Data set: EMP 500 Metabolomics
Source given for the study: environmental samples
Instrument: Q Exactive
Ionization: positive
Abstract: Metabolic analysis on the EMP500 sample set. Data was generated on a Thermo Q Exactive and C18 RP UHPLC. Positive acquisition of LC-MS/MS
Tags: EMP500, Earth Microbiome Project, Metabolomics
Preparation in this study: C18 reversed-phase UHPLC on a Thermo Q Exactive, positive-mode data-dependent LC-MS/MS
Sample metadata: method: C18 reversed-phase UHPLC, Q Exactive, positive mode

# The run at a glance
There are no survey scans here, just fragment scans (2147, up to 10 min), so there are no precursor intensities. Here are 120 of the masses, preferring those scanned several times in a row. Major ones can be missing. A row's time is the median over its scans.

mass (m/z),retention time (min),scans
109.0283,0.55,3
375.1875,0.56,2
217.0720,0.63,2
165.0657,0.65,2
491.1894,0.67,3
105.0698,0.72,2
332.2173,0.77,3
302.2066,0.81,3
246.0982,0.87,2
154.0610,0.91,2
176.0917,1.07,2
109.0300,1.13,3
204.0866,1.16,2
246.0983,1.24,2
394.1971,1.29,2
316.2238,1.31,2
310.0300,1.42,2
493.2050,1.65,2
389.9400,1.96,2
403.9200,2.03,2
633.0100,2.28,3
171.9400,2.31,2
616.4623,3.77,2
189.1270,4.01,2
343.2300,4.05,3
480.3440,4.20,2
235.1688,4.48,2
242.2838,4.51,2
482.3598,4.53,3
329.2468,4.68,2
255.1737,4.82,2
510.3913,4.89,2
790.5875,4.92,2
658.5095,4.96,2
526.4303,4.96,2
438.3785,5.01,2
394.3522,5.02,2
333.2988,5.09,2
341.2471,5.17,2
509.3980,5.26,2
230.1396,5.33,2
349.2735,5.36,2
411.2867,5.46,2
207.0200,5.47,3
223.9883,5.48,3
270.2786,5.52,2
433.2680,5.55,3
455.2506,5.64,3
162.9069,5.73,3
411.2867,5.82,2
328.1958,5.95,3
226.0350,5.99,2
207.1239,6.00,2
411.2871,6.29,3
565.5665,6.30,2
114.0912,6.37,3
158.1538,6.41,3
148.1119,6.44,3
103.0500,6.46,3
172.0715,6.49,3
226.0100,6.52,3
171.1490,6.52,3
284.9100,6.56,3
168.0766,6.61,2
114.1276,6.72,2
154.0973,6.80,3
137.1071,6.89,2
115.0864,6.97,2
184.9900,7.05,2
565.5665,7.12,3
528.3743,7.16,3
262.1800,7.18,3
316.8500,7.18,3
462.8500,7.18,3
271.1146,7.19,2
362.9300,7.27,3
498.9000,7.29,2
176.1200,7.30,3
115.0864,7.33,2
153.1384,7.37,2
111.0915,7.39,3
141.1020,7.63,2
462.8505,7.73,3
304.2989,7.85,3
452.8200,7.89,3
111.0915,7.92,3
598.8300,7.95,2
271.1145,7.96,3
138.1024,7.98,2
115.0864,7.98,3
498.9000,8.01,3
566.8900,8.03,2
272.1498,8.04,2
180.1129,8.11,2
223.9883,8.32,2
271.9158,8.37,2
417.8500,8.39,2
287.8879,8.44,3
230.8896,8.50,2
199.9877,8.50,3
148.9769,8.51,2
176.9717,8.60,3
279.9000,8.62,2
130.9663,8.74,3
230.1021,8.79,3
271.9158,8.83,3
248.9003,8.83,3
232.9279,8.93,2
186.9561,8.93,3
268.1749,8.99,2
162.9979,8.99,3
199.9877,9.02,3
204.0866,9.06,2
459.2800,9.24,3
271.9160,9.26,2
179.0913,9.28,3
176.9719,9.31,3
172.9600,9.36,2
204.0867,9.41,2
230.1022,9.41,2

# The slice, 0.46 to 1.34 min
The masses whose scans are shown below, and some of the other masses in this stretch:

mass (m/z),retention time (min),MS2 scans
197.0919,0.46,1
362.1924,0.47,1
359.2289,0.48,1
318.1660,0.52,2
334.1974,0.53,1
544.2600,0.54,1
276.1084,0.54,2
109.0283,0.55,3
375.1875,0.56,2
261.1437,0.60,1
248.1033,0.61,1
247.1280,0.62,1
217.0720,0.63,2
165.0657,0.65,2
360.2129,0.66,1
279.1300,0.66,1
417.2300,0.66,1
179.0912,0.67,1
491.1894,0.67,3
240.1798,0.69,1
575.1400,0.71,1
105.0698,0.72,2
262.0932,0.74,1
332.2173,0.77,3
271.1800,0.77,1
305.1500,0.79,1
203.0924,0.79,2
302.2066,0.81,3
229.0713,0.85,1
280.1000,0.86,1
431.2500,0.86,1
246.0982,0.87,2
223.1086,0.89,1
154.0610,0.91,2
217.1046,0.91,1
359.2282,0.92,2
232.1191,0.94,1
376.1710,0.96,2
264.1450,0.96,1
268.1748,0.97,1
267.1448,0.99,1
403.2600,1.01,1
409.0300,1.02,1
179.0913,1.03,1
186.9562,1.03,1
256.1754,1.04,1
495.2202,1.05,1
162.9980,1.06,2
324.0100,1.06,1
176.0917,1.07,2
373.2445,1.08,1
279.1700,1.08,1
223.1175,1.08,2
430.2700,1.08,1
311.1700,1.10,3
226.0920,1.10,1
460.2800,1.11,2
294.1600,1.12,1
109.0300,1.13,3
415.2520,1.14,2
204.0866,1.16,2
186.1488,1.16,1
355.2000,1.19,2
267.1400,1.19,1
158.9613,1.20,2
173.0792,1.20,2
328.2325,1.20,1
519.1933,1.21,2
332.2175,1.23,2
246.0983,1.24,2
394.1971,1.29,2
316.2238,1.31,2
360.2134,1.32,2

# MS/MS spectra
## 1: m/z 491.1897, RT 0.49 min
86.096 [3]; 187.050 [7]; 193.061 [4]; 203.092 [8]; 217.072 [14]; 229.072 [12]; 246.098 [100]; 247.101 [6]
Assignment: Composition C22H23N10O4+; not identified further. Estimated probability 0.98.
Fragment ions: m/z 187.050 C10H7N2O2+; m/z 203.092 C10H11N4O+; m/z 217.072 C10H9N4O2+; m/z 229.072 C11H9N4O2+; m/z 246.098 C11H12N5O2+

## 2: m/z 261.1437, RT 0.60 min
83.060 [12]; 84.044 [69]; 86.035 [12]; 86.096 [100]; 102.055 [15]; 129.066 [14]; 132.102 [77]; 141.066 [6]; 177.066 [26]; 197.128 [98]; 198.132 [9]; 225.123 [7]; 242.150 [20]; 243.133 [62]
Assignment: Likely formula C11H20N2O5 ([M+H]+, ion C11H21N2O5+). Estimated probability 0.97. Likely class: Carboxylic acids and derivatives.
Fragment ions: m/z 83.060 C4H7N2+; m/z 84.044 C4H6NO+; m/z 86.096 C5H12N+; m/z 102.055 C4H8NO2+; m/z 129.066 C5H9N2O2+; m/z 132.102 C6H14NO2+; m/z 141.066 C6H9N2O2+; m/z 177.066 C9H9N2O2+; m/z 197.128 C10H17N2O2+ (loss of CH2O2 + H2O); m/z 225.123 C11H17N2O3+ (loss of 2 H2O); m/z 243.133 C11H19N2O4+ (loss of H2O)
Chance of each structure for C11H20N2O5 [M+H]+: 43% glutamylisoleucine, CCC(C)C(NC(=O)C(N)CCC(=O)O)C(=O)O; 3% Glu-Leu, CC(C)CC(NC(=O)C(N)CCC(=O)O)C(=O)O; 3% gamma-Glu-Ile, CCC(C)C(NC(=O)CCC(N)C(=O)O)C(=O)O; 51% none of these

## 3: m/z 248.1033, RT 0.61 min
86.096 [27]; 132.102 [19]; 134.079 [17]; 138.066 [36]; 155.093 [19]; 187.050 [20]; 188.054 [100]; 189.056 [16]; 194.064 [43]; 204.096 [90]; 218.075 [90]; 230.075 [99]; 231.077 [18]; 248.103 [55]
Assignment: By mass alone: 155.093 C6H11N4O+, 138.066 C6H8N3O+, 132.102 C6H14NO2+, 86.096 C5H12N+. Possible markers: 86.096 (leucine or isoleucine immonium). No confident formula. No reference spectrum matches.

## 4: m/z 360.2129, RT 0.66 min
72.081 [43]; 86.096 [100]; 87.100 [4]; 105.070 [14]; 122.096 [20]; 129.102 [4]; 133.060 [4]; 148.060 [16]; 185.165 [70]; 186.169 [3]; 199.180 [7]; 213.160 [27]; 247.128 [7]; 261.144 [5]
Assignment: Likely formula C16H29N3O6 ([M+H]+, ion C16H30N3O6+). Estimated probability 0.96. Likely class: Polypeptides.
Fragment ions: m/z 72.081 C4H10N+; m/z 86.096 C5H12N+; m/z 105.070 C8H9+; m/z 122.096 C8H12N+; m/z 148.060 C5H10NO4+; m/z 185.165 C10H21N2O+; m/z 199.180 C11H23N2O+; m/z 213.160 C11H21N2O2+; m/z 247.128 C10H19N2O5+; m/z 261.144 C11H21N2O5+ (loss of C5H9NO)
Chance of each structure for C16H29N3O6 [M+H]+: 48% Ile-Val-Glu, CCC(C)C(N)C(=O)NC(C(=O)NC(CCC(=O)O)C(=O)O)C(C)C; 6% Leu-Val-Glu, CC(C)CC(N)C(=O)NC(C(=O)NC(CCC(=O)O)C(=O)O)C(C)C; 4% Val-Ile-Glu, CCC(C)C(NC(=O)C(N)C(C)C)C(=O)NC(CCC(=O)O)C(=O)O; 42% none of these

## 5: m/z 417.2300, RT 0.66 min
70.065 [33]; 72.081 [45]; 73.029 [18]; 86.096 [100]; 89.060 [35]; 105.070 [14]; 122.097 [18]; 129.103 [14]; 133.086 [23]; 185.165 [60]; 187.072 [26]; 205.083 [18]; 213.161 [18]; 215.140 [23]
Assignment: By mass alone: 133.086 C6H13O3+, 129.103 C6H13N2O+, 122.097 C8H12N+, 105.070 C8H9+, 89.060 C4H9O2+, 86.096 C5H12N+, 73.029 C3H5O2+, 72.081 C4H10N+, 70.065 C4H8N+. Possible markers: 133.086 (polyethylene glycol unit), 89.060 (polyethylene glycol unit), 86.096 (leucine or isoleucine immonium). No confident formula. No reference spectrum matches.

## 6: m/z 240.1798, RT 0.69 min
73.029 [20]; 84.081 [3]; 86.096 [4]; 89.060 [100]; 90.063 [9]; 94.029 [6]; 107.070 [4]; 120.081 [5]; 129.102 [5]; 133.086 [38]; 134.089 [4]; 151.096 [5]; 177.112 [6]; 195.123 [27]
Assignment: [M+NH4]+ of C10H22O5; best candidate, uncertain: 3,6,9,12-Tetraoxatetradecan-1-ol, CCOCCOCCOCCOCCO. Estimated probability 0.54. Likely class: Organooxygen compounds.
Fragment ions: m/z 73.029 C3H5O2+; m/z 89.060 C4H9O2+; m/z 151.096 C6H15O4+ (loss of C4H11NO); m/z 177.112 C8H17O4+; m/z 195.123 C8H19O5+ (loss of C2H7N)
Chance of each structure for C10H22O5 [M+NH4]+: 54% 3,6,9,12-Tetraoxatetradecan-1-ol, CCOCCOCCOCCOCCO; 46% none of these

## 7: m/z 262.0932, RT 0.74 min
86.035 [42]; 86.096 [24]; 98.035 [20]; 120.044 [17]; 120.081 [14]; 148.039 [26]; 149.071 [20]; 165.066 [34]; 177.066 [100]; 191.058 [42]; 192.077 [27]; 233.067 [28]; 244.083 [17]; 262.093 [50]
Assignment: Likely formula C11H11N5O3 ([M+H]+, ion C11H12N5O3+). Estimated probability 0.85.
Fragment ions: m/z 98.035 C3H4N3O+; m/z 120.044 C7H6NO+; m/z 120.081 C8H10N+; m/z 148.039 C8H6NO2+; m/z 149.071 C8H9N2O+; m/z 165.066 C8H9N2O2+ (loss of C3H3N3O); m/z 177.066 C9H9N2O2+ (loss of C2H3N3O); m/z 192.077 C9H10N3O2+ (loss of C2H2N2O); m/z 233.067 C10H9N4O3+ (loss of CH3N); m/z 244.083 C11H10N5O2+ (loss of H2O); m/z 262.093 precursor

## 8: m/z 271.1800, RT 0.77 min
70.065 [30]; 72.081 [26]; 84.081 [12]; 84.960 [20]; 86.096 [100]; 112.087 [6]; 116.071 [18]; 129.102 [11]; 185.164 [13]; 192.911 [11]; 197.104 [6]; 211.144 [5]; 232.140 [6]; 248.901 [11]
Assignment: Likely formula C17H22N2O ([M+H]+, ion C17H23N2O+). This scan alone may not settle the call. Estimated probability 0.81.
Fragment ions: m/z 70.065 C4H8N+; m/z 72.081 C4H10N+; m/z 84.081 C5H10N+; m/z 86.096 C5H12N+; m/z 129.102 C6H13N2O+

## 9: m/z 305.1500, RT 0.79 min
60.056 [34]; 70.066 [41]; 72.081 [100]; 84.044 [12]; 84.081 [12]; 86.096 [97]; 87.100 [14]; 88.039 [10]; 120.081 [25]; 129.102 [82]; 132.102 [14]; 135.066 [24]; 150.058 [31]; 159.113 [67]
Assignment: By mass alone: 159.113 C7H15N2O2+, 132.102 C6H14NO2+, 129.102 C6H13N2O+, 120.081 C8H10N+, 88.039 C3H6NO2+, 86.096 C5H12N+, 84.081 C5H10N+, 84.044 C4H6NO+, 72.081 C4H10N+, 70.066 C4H8N+. Possible markers: 120.081 (phenylalanine immonium), 86.096 (leucine or isoleucine immonium), 70.066 (proline immonium). No confident formula. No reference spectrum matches.

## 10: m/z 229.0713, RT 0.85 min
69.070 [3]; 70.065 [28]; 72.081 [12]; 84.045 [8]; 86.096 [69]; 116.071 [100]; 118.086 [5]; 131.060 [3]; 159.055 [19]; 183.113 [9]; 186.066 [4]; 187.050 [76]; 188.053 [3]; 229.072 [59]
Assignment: By mass alone: 84.045 C4H6NO+, 70.065 C4H8N+. Possible markers: 70.065 (proline immonium). No confident formula. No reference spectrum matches.

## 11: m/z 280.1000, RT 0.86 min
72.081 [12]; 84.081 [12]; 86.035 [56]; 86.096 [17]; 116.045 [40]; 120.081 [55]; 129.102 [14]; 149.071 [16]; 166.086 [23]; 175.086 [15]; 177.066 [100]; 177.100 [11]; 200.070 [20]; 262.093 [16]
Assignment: By mass alone: 120.081 C8H10N+, 86.096 C5H12N+, 84.081 C5H10N+, 72.081 C4H10N+. Possible markers: 120.081 (phenylalanine immonium), 86.096 (leucine or isoleucine immonium). No confident formula. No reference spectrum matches.

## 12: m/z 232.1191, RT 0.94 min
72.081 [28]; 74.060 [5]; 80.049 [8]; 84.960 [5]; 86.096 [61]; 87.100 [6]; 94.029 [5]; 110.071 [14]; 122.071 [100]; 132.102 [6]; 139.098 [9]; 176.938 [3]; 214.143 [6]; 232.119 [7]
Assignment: [M+H]+ of C11H13N5O; best candidate, uncertain: Nc1ncc(C=CCNC(=O)c2ccc[nH]2)[nH]1. Estimated probability 0.51.
Fragment ions: m/z 72.081 C4H10N+; m/z 74.060 C3H8NO+; m/z 80.049 C5H6N+; m/z 94.029 C5H4NO+; m/z 110.071 C5H8N3+; m/z 122.071 C6H8N3+; m/z 139.098 C6H11N4+ (loss of C5H3NO); m/z 232.119 precursor
Chance of each structure for C11H13N5O [M+H]+: 51% Nc1ncc(C=CCNC(=O)c2ccc[nH]2)[nH]1; 49% none of these

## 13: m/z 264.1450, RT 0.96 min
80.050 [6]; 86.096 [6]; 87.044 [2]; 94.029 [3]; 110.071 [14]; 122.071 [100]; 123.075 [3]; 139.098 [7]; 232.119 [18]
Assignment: Losses from the precursor: CH4O to 232.119. Candidate ion formulas, none certain: C12H18N5O2+, score 0.80. Assuming C12H18N5O2+: fragments: 232.119 C11H14N5O+, 139.098 C6H11N4+, 122.071 C6H8N3+, 110.071 C5H8N3+, 86.096 C5H12N+, 80.050 C5H6N+. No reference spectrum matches.

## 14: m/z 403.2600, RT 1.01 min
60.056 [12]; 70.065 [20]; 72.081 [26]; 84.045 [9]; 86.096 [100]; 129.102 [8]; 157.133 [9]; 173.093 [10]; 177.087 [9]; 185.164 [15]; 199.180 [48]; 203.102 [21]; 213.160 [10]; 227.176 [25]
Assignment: By mass alone: 157.133 C8H17N2O+, 129.102 C6H13N2O+, 86.096 C5H12N+, 84.045 C4H6NO+, 72.081 C4H10N+, 70.065 C4H8N+. Possible markers: 86.096 (leucine or isoleucine immonium), 70.065 (proline immonium). Candidate ion formulas, none certain: C23H35N2O4+, score 0.17. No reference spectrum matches.

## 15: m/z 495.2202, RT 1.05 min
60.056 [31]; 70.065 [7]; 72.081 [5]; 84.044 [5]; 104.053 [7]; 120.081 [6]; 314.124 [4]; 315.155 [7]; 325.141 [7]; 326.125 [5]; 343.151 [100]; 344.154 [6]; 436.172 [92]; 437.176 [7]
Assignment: By mass alone: 120.081 C8H10N+, 70.065 C4H8N+. Candidate ion formulas, none certain: C19H36N4O9P+, score 0.10. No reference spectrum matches.

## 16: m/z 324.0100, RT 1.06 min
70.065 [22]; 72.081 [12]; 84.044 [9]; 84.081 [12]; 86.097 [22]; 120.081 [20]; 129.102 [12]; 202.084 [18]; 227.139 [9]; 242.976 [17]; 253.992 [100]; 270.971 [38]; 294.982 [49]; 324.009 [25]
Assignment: By mass alone: 120.081 C8H10N+, 86.097 C5H12N+, 84.081 C5H10N+, 84.044 C4H6NO+, 72.081 C4H10N+, 70.065 C4H8N+. Possible markers: 120.081 (phenylalanine immonium), 86.097 (leucine or isoleucine immonium), 70.065 (proline immonium). No confident formula. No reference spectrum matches.

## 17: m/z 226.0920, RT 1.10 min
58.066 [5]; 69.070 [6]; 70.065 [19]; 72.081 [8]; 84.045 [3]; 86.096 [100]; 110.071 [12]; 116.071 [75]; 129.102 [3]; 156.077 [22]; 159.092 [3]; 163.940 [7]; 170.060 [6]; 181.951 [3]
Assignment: Composition C7H16NO7+; not identified further. This scan alone may not settle the call. Estimated probability 0.95.
Fragment ions: m/z 69.070 C5H9+

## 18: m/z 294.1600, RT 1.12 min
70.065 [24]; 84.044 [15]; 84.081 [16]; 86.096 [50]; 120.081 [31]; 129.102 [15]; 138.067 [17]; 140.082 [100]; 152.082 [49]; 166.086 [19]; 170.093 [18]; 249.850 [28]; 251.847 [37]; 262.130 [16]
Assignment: By mass alone: 129.102 C6H13N2O+, 120.081 C8H10N+, 86.096 C5H12N+, 84.081 C5H10N+, 84.044 C4H6NO+, 70.065 C4H8N+. Possible markers: 120.081 (phenylalanine immonium), 86.096 (leucine or isoleucine immonium), 84.081 (lysine or pipecolate immonium). Candidate ion formulas, none certain: C18H20N3O+, score 0.28. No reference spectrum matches.

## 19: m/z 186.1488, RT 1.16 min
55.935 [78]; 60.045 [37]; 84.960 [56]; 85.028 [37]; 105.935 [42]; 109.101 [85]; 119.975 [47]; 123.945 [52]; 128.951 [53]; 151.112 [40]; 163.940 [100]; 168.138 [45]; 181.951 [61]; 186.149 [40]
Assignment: Tentative composition C10H20NO2+. Much of the strong signal is not assigned to this ion.

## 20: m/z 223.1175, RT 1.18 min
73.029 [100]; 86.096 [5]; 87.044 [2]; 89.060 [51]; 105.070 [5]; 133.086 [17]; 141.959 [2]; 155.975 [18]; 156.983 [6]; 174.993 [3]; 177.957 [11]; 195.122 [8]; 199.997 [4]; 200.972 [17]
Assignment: Likely formula C9H18O6 ([M+H]+, ion C9H19O6+). Estimated probability 0.92. Likely class: Carboxylic acids and derivatives.
Fragment ions: m/z 73.029 C3H5O2+; m/z 89.060 C4H9O2+; m/z 105.070 C8H9+; m/z 133.086 C6H13O3+ (loss of C3H6O3); m/z 195.122 C8H19O5+ (loss of CO)
Chance of each structure for C9H18O6 [M+H]+: 62% 2-[2-[2-(2-hydroxyethoxy)ethoxy]ethoxy]ethyl formate, O=COCCOCCOCCOCCO; 38% none of these

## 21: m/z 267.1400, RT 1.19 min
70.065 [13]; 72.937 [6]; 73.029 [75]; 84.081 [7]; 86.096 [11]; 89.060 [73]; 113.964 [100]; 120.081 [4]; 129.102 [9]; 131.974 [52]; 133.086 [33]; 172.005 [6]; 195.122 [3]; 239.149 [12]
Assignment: By mass alone: 89.060 C4H9O2+, 73.029 C3H5O2+. Possible markers: 89.060 (polyethylene glycol unit). No confident formula. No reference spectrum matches.

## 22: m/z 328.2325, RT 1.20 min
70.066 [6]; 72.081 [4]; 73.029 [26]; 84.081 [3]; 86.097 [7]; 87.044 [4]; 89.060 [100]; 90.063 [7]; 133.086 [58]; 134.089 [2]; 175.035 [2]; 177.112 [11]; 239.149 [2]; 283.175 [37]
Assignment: [M+NH4]+ of C14H30O7; best candidate, uncertain: CCOCCOCCOCCOCCOCCOCCO. Estimated probability 0.60. Likely class: Organooxygen compounds.
Fragment ions: m/z 73.029 C3H5O2+; m/z 89.060 C4H9O2+; m/z 133.086 C6H13O3+; m/z 177.112 C8H17O4+; m/z 283.175 C12H27O7+ (loss of C2H7N)
Chance of each structure for C14H30O7 [M+NH4]+: 60% CCOCCOCCOCCOCCOCCOCCO; 40% none of these

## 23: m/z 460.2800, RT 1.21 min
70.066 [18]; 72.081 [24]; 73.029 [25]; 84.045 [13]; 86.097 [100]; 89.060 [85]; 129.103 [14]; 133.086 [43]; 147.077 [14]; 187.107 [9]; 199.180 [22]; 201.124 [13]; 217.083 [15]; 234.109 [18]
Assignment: Candidate ion formulas, none certain: C25H38N3O5+, score 0.52. The first would be C25H37N3O5 as [M+H]+. Assuming C25H38N3O5+: assigned product ions: 234.109 C8H16N3O5+, 217.083 C8H13N2O5+, 201.124 C9H17N2O3+, 199.180 C11H23N2O+, 187.107 C8H15N2O3+, 147.077 C5H11N2O3+, 129.103 C6H13N2O+, 86.097 C5H12N+, 84.045 C4H6NO+, 73.029 C3H5O2+, 72.081 C4H10N+, 70.066 C4H8N+. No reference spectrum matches.

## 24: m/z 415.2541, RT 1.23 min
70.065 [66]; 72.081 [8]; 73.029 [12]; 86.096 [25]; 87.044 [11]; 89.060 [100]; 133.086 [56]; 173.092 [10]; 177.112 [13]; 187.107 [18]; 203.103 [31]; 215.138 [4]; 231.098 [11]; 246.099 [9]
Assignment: By mass alone: 173.092 C7H13N2O3+, 133.086 C6H13O3+, 89.060 C4H9O2+, 87.044 C4H7O2+, 86.096 C5H12N+, 73.029 C3H5O2+, 72.081 C4H10N+, 70.065 C4H8N+. Possible markers: 133.086 (polyethylene glycol unit), 89.060 (polyethylene glycol unit), 86.096 (leucine or isoleucine immonium). Candidate ion formulas, none certain: C19H35N4O6+, score 0.27. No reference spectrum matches.

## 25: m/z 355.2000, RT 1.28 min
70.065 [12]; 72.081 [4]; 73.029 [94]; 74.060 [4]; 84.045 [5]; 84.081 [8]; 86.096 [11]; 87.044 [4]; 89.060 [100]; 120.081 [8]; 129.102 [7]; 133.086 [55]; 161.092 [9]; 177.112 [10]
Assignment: By mass alone: 161.092 C6H13N2O3+, 133.086 C6H13O3+, 129.102 C6H13N2O+, 120.081 C8H10N+, 89.060 C4H9O2+, 86.096 C5H12N+, 84.081 C5H10N+, 73.029 C3H5O2+, 70.065 C4H8N+. Possible markers: 133.086 (polyethylene glycol unit), 89.060 (polyethylene glycol unit). No confident formula. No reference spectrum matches.

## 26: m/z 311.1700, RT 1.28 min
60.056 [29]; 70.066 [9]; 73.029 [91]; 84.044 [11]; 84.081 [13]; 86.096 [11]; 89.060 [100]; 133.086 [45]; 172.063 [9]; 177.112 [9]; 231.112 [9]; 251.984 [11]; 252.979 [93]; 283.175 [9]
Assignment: By mass alone: 133.086 C6H13O3+, 89.060 C4H9O2+, 86.096 C5H12N+, 84.081 C5H10N+, 84.044 C4H6NO+, 73.029 C3H5O2+, 70.066 C4H8N+. Possible markers: 133.086 (polyethylene glycol unit), 89.060 (polyethylene glycol unit). No confident formula. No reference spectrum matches.

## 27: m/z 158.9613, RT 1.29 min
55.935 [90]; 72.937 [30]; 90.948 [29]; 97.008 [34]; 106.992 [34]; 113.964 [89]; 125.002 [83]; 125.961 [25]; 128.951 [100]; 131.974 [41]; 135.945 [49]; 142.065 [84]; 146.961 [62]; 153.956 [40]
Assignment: Reads as salt cluster ion. Estimated probability 0.80.

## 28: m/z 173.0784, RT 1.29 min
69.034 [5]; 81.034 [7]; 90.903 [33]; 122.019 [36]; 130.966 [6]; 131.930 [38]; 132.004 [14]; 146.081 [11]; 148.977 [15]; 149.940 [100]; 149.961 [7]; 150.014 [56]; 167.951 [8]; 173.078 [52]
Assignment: Tentative composition C6H14NaO4+. This scan alone may not settle the call. Much of the strong signal is not assigned to this ion.

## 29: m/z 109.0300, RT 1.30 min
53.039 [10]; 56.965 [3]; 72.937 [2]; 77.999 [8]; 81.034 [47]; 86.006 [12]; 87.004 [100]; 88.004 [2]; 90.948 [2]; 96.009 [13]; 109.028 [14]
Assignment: Likely formula C6H4O2 ([M+H]+, ion C6H5O2+). Much of the strong signal is not assigned to this ion.

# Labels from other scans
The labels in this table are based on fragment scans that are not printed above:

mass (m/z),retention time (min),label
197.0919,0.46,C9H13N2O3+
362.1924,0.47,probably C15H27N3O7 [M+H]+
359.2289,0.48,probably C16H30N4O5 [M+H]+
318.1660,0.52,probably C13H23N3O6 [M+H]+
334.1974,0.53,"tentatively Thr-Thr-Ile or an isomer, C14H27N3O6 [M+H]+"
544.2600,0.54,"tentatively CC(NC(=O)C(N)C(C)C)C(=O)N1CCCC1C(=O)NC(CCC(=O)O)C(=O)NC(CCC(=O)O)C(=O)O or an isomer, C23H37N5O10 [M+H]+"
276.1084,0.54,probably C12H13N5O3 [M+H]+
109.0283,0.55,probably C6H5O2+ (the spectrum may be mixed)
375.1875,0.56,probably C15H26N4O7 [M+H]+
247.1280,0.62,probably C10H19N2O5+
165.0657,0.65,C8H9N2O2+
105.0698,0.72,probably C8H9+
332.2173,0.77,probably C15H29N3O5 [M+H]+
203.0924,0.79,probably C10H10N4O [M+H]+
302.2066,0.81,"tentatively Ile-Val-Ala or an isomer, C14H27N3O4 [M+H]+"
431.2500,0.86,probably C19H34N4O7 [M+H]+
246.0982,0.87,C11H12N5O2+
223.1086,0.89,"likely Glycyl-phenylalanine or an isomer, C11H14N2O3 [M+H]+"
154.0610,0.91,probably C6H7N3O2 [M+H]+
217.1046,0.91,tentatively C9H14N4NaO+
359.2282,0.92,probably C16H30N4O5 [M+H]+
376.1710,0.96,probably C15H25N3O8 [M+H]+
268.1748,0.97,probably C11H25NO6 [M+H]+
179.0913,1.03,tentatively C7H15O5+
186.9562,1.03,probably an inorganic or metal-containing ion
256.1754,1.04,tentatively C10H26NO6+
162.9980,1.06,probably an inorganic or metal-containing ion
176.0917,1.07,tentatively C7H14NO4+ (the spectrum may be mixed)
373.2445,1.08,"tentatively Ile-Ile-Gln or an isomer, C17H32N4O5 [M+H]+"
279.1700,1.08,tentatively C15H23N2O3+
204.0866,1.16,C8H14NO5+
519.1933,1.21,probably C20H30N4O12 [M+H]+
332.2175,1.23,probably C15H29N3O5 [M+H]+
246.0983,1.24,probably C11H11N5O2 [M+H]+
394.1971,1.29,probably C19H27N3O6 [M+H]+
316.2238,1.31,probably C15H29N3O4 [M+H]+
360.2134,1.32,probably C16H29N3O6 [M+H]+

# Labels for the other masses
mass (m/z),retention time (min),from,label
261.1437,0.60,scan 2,probably C11H20N2O5 [M+H]+
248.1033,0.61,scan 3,not assigned
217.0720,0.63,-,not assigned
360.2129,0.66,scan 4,probably C16H29N3O6 [M+H]+
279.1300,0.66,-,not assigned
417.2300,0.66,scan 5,not assigned
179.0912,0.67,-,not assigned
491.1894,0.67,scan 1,C22H23N10O4+
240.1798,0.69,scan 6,"tentatively 3,6,9,12-Tetraoxatetradecan-1-ol, C10H22O5 [M+NH4]+, usually a lab contaminant"
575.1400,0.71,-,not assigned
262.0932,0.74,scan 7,probably C11H11N5O3 [M+H]+
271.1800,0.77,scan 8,probably C17H22N2O [M+H]+
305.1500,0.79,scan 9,not assigned
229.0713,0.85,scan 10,not assigned
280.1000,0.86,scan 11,not assigned
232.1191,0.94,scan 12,"tentatively Nc1ncc(C=CCNC(=O)c2ccc[nH]2)[nH]1, C11H13N5O [M+H]+"
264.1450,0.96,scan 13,not assigned
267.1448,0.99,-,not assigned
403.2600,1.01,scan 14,not assigned
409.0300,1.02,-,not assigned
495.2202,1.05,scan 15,not assigned
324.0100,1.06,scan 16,not assigned
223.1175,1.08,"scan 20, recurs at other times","probably C9H18O6 [M+H]+ (perhaps background, or a peak's tail)"
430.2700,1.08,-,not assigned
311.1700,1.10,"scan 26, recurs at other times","not assigned (perhaps background, or a peak's tail)"
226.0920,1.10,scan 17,probably C7H16NO7+
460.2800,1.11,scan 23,not assigned
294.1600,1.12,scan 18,not assigned
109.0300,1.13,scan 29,probably C6H4O2 [M+H]+ (the spectrum may be mixed)
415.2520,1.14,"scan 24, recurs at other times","not assigned (perhaps background, or a peak's tail)"
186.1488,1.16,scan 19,tentatively C10H20NO2+ (the spectrum may be mixed)
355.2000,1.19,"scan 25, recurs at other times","not assigned (perhaps background, or a peak's tail)"
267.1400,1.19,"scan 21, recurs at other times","not assigned (perhaps background, or a peak's tail)"
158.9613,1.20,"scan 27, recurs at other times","probably a salt cluster ion (perhaps background, or a peak's tail)"
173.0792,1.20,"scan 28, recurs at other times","tentatively C6H14NaO4+ (the spectrum may be mixed) (perhaps background, or a peak's tail)"
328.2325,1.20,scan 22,"tentatively CCOCCOCCOCCOCCOCCOCCO, C14H30O7 [M+NH4]+, usually a lab contaminant"